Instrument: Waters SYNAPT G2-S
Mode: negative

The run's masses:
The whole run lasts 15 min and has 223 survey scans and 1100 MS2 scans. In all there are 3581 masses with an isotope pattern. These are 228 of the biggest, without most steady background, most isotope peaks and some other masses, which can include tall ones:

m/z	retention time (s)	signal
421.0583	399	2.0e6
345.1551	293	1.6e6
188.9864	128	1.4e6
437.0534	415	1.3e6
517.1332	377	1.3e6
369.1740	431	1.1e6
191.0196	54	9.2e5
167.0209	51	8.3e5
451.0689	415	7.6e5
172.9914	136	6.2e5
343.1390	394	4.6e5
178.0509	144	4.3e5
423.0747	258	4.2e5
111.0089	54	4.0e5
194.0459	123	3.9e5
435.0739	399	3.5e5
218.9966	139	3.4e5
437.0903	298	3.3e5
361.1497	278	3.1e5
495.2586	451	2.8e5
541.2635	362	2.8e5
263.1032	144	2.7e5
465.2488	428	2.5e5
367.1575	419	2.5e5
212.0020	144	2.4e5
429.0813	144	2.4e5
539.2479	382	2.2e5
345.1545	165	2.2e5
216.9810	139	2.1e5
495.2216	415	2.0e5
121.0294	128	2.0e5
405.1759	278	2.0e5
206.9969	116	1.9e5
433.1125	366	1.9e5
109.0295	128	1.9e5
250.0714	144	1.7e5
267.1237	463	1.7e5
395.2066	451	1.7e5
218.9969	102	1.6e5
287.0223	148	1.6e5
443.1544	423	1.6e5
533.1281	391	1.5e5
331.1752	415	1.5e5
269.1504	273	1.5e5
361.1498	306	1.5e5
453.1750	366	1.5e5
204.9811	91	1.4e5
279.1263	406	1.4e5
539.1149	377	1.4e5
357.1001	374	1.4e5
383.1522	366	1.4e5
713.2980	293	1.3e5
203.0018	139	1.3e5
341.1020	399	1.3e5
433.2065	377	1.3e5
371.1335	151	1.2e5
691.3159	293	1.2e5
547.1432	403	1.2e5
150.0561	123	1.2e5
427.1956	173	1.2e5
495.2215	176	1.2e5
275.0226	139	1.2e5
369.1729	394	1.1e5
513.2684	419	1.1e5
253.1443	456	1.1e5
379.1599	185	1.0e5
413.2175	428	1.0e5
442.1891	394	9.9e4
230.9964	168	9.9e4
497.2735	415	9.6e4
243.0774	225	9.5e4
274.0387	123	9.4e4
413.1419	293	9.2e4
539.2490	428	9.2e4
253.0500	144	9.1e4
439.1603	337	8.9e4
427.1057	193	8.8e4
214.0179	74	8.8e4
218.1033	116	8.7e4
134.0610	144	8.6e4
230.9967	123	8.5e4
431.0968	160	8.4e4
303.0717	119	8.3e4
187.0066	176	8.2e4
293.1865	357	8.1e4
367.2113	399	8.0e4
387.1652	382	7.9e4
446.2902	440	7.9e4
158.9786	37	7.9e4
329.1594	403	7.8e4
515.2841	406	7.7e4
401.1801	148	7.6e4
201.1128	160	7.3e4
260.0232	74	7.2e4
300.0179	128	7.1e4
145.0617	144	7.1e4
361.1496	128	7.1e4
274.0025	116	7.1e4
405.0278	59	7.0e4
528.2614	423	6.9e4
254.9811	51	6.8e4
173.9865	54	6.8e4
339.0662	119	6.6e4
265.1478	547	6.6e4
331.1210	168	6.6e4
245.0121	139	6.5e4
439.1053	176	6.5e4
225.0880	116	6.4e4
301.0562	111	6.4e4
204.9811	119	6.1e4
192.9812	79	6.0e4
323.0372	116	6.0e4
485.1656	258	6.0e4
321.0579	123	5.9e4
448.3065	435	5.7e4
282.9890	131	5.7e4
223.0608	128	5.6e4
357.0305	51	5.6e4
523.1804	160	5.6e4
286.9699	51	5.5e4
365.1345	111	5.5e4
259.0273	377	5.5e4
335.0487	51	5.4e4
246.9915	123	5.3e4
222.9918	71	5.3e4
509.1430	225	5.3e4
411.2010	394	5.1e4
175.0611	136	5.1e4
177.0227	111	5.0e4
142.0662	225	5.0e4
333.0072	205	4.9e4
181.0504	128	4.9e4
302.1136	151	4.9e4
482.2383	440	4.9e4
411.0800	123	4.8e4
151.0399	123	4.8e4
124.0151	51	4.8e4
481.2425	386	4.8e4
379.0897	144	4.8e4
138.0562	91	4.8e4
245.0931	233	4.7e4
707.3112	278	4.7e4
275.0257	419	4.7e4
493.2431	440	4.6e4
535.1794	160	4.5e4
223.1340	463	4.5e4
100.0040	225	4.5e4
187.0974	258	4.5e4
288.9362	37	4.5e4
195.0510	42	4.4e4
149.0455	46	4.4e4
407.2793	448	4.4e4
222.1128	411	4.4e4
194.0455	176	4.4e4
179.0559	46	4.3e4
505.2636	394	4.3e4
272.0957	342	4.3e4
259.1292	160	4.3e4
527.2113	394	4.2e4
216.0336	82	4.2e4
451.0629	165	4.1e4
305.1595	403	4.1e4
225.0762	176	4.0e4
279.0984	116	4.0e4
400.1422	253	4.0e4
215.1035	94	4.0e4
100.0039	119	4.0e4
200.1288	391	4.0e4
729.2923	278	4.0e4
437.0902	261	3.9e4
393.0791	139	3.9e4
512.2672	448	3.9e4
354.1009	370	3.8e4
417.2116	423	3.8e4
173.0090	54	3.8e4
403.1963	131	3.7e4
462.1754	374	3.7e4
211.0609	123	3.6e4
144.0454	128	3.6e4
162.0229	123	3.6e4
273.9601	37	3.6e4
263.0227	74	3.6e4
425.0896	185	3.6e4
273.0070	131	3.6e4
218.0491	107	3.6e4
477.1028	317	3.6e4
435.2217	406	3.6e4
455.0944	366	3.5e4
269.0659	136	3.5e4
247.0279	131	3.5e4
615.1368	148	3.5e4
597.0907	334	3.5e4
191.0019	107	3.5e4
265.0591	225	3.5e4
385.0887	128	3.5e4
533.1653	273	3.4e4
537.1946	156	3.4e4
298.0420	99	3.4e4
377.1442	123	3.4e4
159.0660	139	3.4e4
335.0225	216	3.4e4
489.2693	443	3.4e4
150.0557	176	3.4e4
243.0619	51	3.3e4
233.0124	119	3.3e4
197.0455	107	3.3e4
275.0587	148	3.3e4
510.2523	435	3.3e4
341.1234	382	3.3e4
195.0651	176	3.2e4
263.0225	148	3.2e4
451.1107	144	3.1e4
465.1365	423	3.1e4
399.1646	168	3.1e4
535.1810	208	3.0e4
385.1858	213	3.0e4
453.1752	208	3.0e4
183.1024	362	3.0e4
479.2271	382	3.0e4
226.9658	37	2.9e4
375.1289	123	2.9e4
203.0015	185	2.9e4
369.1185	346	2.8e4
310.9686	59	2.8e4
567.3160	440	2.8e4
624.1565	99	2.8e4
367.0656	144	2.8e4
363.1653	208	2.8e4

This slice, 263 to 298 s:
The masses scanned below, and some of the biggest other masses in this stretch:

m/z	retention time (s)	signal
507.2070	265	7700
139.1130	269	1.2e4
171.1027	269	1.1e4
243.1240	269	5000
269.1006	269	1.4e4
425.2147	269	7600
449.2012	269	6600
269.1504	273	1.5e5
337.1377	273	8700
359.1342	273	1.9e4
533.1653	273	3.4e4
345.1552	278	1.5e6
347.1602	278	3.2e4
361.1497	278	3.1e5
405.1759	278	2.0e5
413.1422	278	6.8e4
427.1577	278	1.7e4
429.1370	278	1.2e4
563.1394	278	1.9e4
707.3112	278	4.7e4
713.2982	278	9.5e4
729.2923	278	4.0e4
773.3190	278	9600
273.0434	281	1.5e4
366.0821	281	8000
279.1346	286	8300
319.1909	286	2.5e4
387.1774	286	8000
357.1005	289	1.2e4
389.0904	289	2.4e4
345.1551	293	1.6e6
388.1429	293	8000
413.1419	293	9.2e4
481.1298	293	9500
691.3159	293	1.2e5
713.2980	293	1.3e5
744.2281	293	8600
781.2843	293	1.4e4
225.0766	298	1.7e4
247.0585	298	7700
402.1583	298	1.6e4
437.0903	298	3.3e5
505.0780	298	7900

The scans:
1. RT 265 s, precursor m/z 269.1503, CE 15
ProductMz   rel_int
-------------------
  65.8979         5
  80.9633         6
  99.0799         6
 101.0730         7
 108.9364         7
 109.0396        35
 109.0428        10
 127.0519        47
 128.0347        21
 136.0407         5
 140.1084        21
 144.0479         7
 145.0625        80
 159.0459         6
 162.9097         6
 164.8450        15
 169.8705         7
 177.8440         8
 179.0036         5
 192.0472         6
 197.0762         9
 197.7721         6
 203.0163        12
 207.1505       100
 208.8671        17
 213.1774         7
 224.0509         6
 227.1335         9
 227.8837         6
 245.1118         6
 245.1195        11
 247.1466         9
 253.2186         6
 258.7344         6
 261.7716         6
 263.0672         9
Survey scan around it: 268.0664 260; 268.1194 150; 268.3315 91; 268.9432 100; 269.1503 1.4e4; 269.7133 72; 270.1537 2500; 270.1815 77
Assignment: Tentative composition C13H21N2O4-. Estimated probability 0.54. Class: Carboxylic acids and derivatives.
Assigned peaks:
207.1505 C12H19N2O-
159.0459 C10H7O2-
145.0625 C5H9N2O3-
140.1084 C8H14NO-
136.0407 C7H6NO2-
128.0347 C5H6NO3-
127.0519 C5H7N2O2-
109.0396 C5H5N2O-
101.0730 C4H9N2O-

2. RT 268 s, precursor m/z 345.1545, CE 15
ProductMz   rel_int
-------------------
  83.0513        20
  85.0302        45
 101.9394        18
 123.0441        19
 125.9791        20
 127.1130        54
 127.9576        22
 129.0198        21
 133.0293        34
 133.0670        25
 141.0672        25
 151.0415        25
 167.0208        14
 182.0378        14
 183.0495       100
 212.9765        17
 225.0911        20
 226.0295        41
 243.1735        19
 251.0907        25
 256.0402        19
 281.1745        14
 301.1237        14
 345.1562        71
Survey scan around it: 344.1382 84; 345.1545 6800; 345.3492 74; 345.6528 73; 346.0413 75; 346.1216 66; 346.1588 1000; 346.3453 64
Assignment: C16H25O8-; most likely C16H26O8 as [M-H]-. No structure assigned. A better scan would help confirm this. Estimated probability 0.87.
Assigned peaks:
345.1562 C16H25O8- (precursor)
251.0907 C13H15O5-
225.0911 C15H13O2-
167.0208 C4H7O7-
151.0415 C8H7O3-
133.0670 C9H9O-
133.0293 C8H5O2-
129.0198 C5H5O4-
127.1130 C8H15O-
123.0441 C7H7O2-
85.0302 C4H5O2-
83.0513 C5H7O-

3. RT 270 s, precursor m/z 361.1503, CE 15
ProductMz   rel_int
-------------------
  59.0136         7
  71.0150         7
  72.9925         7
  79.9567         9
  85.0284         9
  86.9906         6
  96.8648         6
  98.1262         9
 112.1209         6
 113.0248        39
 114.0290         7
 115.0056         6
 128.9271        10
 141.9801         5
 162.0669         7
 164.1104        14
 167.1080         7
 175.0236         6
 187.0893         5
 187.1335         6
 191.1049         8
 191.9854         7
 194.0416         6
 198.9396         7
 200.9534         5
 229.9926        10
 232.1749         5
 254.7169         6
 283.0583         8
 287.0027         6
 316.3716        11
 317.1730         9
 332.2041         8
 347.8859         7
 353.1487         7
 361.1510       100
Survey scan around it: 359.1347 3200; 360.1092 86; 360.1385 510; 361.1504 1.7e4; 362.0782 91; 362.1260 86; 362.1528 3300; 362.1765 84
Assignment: Tentative composition C16H25O9-.

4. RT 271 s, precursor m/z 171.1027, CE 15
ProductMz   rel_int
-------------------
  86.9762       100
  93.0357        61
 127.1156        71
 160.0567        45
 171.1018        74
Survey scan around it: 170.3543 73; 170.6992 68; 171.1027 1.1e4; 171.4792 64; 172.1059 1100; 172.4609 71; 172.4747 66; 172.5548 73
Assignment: Ion formula C9H15O3-; adduct and structure open.

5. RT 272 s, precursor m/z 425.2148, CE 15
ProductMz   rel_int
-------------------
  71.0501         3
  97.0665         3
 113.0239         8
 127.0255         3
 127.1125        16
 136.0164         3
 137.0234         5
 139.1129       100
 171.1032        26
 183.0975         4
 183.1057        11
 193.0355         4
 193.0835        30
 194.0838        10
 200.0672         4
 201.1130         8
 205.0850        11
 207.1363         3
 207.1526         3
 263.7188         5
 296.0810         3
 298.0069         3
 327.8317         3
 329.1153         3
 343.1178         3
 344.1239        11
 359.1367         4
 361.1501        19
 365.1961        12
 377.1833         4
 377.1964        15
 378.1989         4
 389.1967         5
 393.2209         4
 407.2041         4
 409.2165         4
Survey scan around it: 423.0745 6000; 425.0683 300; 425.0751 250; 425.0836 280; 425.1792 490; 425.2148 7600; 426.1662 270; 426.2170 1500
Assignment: Tentative composition C22H33O8-. A better scan would help confirm this. Estimated probability 0.76.
Assigned peaks:
389.1967 C22H29O6-
377.1964 C21H29O6-
365.1961 C20H29O6-
201.1130 C10H17O4-
193.0355 C6H9O7-
171.1032 C9H15O3-
139.1129 C9H15O-
137.0234 C7H5O3-
127.1125 C8H15O-
113.0239 C5H5O3-

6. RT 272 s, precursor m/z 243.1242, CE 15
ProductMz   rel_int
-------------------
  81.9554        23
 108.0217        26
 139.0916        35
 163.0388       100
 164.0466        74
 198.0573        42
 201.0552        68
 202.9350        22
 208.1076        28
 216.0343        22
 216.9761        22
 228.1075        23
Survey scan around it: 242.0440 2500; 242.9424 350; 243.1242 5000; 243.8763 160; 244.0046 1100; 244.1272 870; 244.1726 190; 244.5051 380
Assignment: Ion formula C12H19O5-; adduct and structure open. A better scan would help confirm this. Much of the strong signal is not assigned to this ion.

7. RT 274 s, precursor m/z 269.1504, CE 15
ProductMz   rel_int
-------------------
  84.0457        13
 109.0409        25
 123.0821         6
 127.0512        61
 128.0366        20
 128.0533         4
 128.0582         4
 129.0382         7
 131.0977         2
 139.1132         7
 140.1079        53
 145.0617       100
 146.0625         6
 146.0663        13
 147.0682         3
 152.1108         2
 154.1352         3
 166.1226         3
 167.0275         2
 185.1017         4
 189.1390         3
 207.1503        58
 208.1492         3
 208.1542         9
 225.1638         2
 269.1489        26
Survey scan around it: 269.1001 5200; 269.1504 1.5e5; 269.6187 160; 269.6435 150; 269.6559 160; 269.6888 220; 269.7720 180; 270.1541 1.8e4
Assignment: C13H21N2O4-; most likely C13H22N2O4 as [M-H]-. No structure assigned. Estimated probability 0.98. Class: Carboxylic acids and derivatives.
Assigned peaks:
269.1489 C13H21N2O4- (precursor)
207.1503 C12H19N2O-
145.0617 C5H9N2O3-
140.1079 C8H14NO-
139.1132 C9H15O-
128.0366 C5H6NO3-
127.0512 C5H7N2O2-
123.0821 C8H11O-
109.0409 C5H5N2O-
84.0457 C4H6NO-

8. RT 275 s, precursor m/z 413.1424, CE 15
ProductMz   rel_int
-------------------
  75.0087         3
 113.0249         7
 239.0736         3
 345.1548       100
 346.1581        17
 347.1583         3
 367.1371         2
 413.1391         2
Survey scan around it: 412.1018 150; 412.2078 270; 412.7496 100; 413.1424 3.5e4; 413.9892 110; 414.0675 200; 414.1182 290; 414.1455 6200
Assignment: Comes out with scan 2, and together they fit one molecule, C16H26O8, as [M-H]- there and [M-H+HCOONa]- here. So this ion is probably C17H26NaO10-.
Assigned peaks:
413.1391 C17H26NaO10- (precursor)
113.0249 C5H5O3-

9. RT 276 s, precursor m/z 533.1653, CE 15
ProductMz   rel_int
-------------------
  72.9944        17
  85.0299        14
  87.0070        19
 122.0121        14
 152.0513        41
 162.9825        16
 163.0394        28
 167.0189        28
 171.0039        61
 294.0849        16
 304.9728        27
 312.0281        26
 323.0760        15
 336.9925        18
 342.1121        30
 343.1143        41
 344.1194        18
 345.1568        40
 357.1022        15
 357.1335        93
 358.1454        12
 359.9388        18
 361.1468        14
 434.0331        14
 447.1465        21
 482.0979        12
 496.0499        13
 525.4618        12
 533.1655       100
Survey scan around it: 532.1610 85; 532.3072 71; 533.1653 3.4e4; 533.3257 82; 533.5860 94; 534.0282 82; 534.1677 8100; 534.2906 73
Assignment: Precursor loses C6H8O6 to 357.1335.

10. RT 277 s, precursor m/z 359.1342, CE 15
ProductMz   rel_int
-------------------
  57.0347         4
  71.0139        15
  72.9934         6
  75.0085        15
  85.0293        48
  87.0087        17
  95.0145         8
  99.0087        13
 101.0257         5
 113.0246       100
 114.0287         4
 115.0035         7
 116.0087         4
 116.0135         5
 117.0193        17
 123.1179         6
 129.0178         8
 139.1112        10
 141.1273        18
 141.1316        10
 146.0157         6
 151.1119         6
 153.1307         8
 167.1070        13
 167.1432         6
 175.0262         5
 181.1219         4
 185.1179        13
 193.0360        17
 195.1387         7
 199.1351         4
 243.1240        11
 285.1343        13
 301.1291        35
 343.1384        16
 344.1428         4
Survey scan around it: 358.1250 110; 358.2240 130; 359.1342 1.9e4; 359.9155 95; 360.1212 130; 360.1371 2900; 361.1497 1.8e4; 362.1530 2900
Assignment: C16H23O9-; most likely C16H24O9 as [M-H]-. No structure assigned. Estimated probability 0.83.
Assigned peaks:
301.1291 C14H21O7-
285.1343 C14H21O6-
243.1240 C12H19O5-
199.1351 C11H19O3-
195.1387 C12H19O2-
193.0360 C6H9O7-
185.1179 C10H17O3-
175.0262 C6H7O6-
167.1432 C11H19O-
167.1070 C10H15O2-
151.1119 C10H15O-
141.1273 C9H17O-
123.1179 C9H15-
117.0193 C4H5O4-
115.0035 C4H3O4-
113.0246 C5H5O3-
101.0257 C4H5O3-
99.0087 C4H3O3-
95.0145 C5H3O2-
87.0087 C3H3O3-
85.0293 C4H5O2-
75.0085 C2H3O3-
72.9934 C2HO3-
71.0139 C3H3O2-
57.0347 C3H5O-

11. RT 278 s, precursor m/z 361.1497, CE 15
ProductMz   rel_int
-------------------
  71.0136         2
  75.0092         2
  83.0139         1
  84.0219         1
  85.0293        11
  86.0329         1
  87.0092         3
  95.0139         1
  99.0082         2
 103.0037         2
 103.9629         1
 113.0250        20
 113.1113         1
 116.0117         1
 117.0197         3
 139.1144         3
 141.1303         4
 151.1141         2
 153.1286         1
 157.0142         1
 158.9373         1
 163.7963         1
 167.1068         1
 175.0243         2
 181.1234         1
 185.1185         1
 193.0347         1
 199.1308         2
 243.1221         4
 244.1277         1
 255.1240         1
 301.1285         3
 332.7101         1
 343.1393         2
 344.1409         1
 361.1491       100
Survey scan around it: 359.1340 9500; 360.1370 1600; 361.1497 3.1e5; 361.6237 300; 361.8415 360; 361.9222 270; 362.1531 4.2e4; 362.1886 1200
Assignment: Formula only (level 4): ion C16H25O9-; adduct uncertain.
Assigned peaks:
361.1491 C16H25O9- (precursor)
343.1393 C16H23O8-
301.1285 C14H21O7-
255.1240 C13H19O5-
243.1221 C12H19O5-
193.0347 C6H9O7-
185.1185 C10H17O3-
181.1234 C11H17O2-
175.0243 C6H7O6-
167.1068 C10H15O2-
157.0142 C6H5O5-
153.1286 C10H17O-
151.1141 C10H15O-
139.1144 C9H15O-
117.0197 C4H5O4-
113.0250 C5H5O3-
103.0037 C3H3O4-
99.0082 C4H3O3-
95.0139 C5H3O2-
87.0092 C3H3O3-
85.0293 C4H5O2-
75.0092 C2H3O3-
71.0136 C3H3O2-

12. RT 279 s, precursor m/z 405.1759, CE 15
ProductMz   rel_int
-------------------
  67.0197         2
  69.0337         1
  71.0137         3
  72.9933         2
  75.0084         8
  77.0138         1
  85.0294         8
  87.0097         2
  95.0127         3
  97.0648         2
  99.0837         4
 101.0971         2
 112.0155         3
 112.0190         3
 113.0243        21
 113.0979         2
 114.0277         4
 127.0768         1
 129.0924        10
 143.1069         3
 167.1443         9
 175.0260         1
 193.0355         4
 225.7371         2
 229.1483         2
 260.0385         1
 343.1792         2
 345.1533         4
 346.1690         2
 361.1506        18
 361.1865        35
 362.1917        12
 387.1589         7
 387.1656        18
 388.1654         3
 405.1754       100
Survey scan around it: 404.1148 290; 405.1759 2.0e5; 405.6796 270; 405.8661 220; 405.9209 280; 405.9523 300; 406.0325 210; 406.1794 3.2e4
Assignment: Tentative composition C18H29O10-. Estimated probability 0.79.
Assigned peaks:
405.1754 C18H29O10- (precursor)
387.1656 C18H27O9-
361.1865 C17H29O8-
361.1506 C16H25O9-
345.1533 C16H25O8-
343.1792 C17H27O7-
193.0355 C6H9O7-
175.0260 C6H7O6-
167.1443 C11H19O-
143.1069 C8H15O2-
129.0924 C7H13O2-
127.0768 C7H11O2-
113.0979 C7H13O-
113.0243 C5H5O3-
101.0971 C6H13O-
97.0648 C6H9O-
95.0127 C5H3O2-
87.0097 C3H3O3-
85.0294 C4H5O2-
75.0084 C2H3O3-
72.9933 C2HO3-
71.0137 C3H3O2-
69.0337 C4H5O-
67.0197 C4H3O-

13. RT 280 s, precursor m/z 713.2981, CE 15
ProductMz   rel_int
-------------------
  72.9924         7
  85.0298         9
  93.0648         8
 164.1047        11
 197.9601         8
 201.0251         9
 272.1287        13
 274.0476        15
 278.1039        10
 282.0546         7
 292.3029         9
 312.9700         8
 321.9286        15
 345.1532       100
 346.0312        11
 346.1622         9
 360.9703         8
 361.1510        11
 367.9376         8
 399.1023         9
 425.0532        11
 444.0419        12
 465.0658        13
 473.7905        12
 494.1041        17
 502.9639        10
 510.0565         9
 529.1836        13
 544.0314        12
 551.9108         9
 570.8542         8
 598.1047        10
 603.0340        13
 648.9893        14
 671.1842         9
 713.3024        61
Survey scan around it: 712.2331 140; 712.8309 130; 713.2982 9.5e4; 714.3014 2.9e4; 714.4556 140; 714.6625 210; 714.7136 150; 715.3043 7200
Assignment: Appears at about the same time as scan 2, and the two masses fit one molecule, C16H26O8, as [M-H]- there and [2M+Na-2H]- here. From this scan alone: Tentative formulas, best first: C29H49N2O18-, score 0.18.

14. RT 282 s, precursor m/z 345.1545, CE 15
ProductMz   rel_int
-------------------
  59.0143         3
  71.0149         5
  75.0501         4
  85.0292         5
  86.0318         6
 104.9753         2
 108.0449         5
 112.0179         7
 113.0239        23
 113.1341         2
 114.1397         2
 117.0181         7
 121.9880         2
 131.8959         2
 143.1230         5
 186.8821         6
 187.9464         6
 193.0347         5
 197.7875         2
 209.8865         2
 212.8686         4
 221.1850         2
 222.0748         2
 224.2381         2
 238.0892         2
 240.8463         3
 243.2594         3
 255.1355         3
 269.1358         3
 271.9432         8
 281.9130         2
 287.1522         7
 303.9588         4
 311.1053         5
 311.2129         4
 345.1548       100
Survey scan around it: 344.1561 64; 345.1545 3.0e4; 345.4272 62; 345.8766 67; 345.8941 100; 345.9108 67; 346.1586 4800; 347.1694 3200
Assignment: Comes out with scan 12, and the two masses fit one molecule, C16H26O8, as [M+CH3COO]- there and [M-H]- here. So this ion is probably C16H25O8-.

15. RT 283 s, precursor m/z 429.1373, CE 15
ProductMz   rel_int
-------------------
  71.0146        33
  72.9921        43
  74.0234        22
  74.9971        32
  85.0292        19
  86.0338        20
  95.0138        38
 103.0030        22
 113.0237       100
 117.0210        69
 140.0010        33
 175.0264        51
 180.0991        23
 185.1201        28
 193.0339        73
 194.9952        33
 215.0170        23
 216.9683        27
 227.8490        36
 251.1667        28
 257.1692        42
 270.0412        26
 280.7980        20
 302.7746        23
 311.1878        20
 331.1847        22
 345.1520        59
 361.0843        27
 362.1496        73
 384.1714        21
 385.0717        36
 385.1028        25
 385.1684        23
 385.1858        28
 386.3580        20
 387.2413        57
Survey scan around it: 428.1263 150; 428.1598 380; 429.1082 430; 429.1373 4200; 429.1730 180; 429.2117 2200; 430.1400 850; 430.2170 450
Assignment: Unknown.

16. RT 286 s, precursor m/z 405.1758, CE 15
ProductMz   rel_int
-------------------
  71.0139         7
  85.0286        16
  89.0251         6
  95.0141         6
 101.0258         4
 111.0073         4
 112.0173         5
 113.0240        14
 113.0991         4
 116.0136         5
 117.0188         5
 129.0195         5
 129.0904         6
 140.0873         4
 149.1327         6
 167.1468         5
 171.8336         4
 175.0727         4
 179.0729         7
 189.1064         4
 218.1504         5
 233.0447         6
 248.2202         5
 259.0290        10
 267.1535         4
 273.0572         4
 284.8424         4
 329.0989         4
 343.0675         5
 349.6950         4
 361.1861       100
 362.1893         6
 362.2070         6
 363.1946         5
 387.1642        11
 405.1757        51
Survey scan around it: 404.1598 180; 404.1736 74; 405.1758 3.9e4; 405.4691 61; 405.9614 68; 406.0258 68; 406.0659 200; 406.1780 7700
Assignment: Tentative composition C18H29O10-. Estimated probability 0.57.
Assigned peaks:
405.1757 C18H29O10- (precursor)
387.1642 C18H27O9-
361.1861 C17H29O8-
179.0729 C10H11O3-
149.1327 C11H17-
129.0195 C5H5O4-
117.0188 C4H5O4-
113.0240 C5H5O3-
101.0258 C4H5O3-
95.0141 C5H3O2-
89.0251 C3H5O3-
85.0286 C4H5O2-
71.0139 C3H3O2-
Possible structures for C18H30O10 [M-H]- (probability):
CC1OC(OC2CCCCC2OCCCC(C(=O)O)C(=O)O)C(O)C(O)C1O 15%
something else 85%

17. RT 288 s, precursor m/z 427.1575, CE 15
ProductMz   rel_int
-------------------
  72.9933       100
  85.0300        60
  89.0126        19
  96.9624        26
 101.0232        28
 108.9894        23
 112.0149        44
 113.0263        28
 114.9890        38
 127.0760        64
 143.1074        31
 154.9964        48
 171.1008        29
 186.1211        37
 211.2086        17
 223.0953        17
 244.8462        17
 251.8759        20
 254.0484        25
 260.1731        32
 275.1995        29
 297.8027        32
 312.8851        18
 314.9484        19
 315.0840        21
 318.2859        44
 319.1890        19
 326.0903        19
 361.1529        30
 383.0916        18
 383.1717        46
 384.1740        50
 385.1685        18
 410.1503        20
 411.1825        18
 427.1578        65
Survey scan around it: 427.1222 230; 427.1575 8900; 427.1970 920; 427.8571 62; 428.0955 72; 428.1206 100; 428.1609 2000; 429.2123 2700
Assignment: This mass peaks at the same time as that of scan 2, and the two masses fit one molecule, C16H26O8, as [M-H]- there and [M-H+CH3COONa]- here. The ion is then C18H28NaO10-.
Assigned peaks:
427.1578 C18H28NaO10- (precursor)
383.1717 C17H28NaO8-
361.1529 C16H25O9-
223.0953 C10H16NaO4-
211.2086 C14H27O-
171.1008 C7H16NaO3-
154.9964 C4H4NaO5-
143.1074 C8H15O2-
127.0760 C7H11O2-
108.9894 C3H2NaO3-
85.0300 C4H5O2-
72.9933 C2HO3-

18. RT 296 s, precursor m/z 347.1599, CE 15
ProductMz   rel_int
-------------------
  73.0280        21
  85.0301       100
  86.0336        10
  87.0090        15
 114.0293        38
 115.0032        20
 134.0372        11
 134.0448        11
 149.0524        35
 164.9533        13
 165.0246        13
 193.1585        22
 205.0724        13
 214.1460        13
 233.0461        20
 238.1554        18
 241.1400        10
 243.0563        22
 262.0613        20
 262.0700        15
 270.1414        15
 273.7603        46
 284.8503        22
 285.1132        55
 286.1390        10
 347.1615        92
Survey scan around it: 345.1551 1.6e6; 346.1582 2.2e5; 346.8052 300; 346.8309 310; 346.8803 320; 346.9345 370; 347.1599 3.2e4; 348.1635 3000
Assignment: Not annotated.

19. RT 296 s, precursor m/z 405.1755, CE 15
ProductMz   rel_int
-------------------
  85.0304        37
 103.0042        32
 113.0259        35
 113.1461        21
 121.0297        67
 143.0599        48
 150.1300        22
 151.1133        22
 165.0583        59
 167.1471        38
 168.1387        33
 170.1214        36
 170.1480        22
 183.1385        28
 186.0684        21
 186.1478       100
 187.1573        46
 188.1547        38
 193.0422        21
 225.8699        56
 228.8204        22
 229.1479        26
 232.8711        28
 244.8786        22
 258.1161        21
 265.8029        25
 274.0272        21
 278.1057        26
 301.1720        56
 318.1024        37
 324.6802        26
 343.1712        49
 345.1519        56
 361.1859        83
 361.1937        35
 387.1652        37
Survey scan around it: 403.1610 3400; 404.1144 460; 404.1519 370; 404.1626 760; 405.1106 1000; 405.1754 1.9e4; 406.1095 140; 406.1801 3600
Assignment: Precursor loses H2O to 387.1652, CO2 to 361.1859.

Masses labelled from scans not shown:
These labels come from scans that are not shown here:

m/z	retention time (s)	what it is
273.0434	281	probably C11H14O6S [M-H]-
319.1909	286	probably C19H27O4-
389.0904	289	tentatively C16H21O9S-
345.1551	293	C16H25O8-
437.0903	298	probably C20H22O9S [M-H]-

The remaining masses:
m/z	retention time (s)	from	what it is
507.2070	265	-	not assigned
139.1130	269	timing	probably an in-source fragment of the molecule that gives 425.2147 (tentatively C22H33O8-)
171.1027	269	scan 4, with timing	C9H15O3-, probably an in-source fragment of the molecule that gives 425.2147 (tentatively C22H33O8-)
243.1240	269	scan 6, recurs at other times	probably C12H19O5- (the spectrum may be mixed) (perhaps background, or a peak's tail)
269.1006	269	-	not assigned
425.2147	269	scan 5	tentatively C22H33O8-
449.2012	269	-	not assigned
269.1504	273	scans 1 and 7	probably C13H22N2O4 [M-H]-
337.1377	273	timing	probably [M-H+HCOONa]- of the molecule that gives 269.1504 (C13H22N2O4)
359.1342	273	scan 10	probably C16H24O9 [M-H]-
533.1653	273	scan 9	not assigned
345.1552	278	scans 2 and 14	probably C16H26O8 [M-H]-
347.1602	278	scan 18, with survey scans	probably an isotope peak of 345.1552
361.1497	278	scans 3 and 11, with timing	C16H25O9-, probably an in-source fragment of the molecule that gives 405.1759 (tentatively C16H26O8)
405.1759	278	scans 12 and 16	tentatively C18H29O10-, which with 361.1497 fits [M+CH3COO]- of C16H26O8
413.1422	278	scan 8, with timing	probably [M-H+HCOONa]- of the molecule that gives 345.1552 (C16H26O8)
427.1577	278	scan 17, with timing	probably [M-H+CH3COONa]- of the molecule that gives 345.1552 (C16H26O8)
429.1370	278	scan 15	not assigned
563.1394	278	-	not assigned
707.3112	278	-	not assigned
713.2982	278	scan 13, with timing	probably [2M+Na-2H]- of the molecule that gives 345.1552 (C16H26O8)
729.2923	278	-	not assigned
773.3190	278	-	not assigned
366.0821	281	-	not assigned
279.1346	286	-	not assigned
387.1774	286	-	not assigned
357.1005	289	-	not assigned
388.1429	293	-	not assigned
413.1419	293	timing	probably [M-H+HCOONa]- of the molecule that gives 345.1551 (C16H26O8)
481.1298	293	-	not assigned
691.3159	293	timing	probably [2M-H]- of the molecule that gives 345.1551 (C16H26O8)
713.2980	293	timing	probably [2M+Na-2H]- of the molecule that gives 345.1551 (C16H26O8)
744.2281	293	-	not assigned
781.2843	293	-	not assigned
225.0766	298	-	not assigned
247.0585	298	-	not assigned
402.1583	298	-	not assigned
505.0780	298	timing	probably [M-H+HCOONa]- of the molecule that gives 437.0903 (C20H22O9S)

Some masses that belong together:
- At 273 s, 2 masses probably come from one molecule, C13H22N2O4: 269.1504 [M-H]- and 337.1377 [M-H+HCOONa]-.
- At 278 s, 4 masses probably come from one molecule, C16H26O8: 345.1552 [M-H]-, 413.1422 [M-H+HCOONa]-, 427.1577 [M-H+CH3COONa]- and 713.2982 [2M+Na-2H]-.
- At 278 s, 2 masses probably come from one molecule, C16H26O8: 405.1759 [M+CH3COO]- and 361.1497 fragment.
- At 293 s, 4 masses probably come from one molecule, C16H26O8: 345.1551 [M-H]-, 413.1419 [M-H+HCOONa]-, 691.3159 [2M-H]- and 713.2980 [2M+Na-2H]-.
- At 298 s, 2 masses probably come from one molecule, C20H22O9S: 437.0903 [M-H]- and 505.0780 [M-H+HCOONa]-.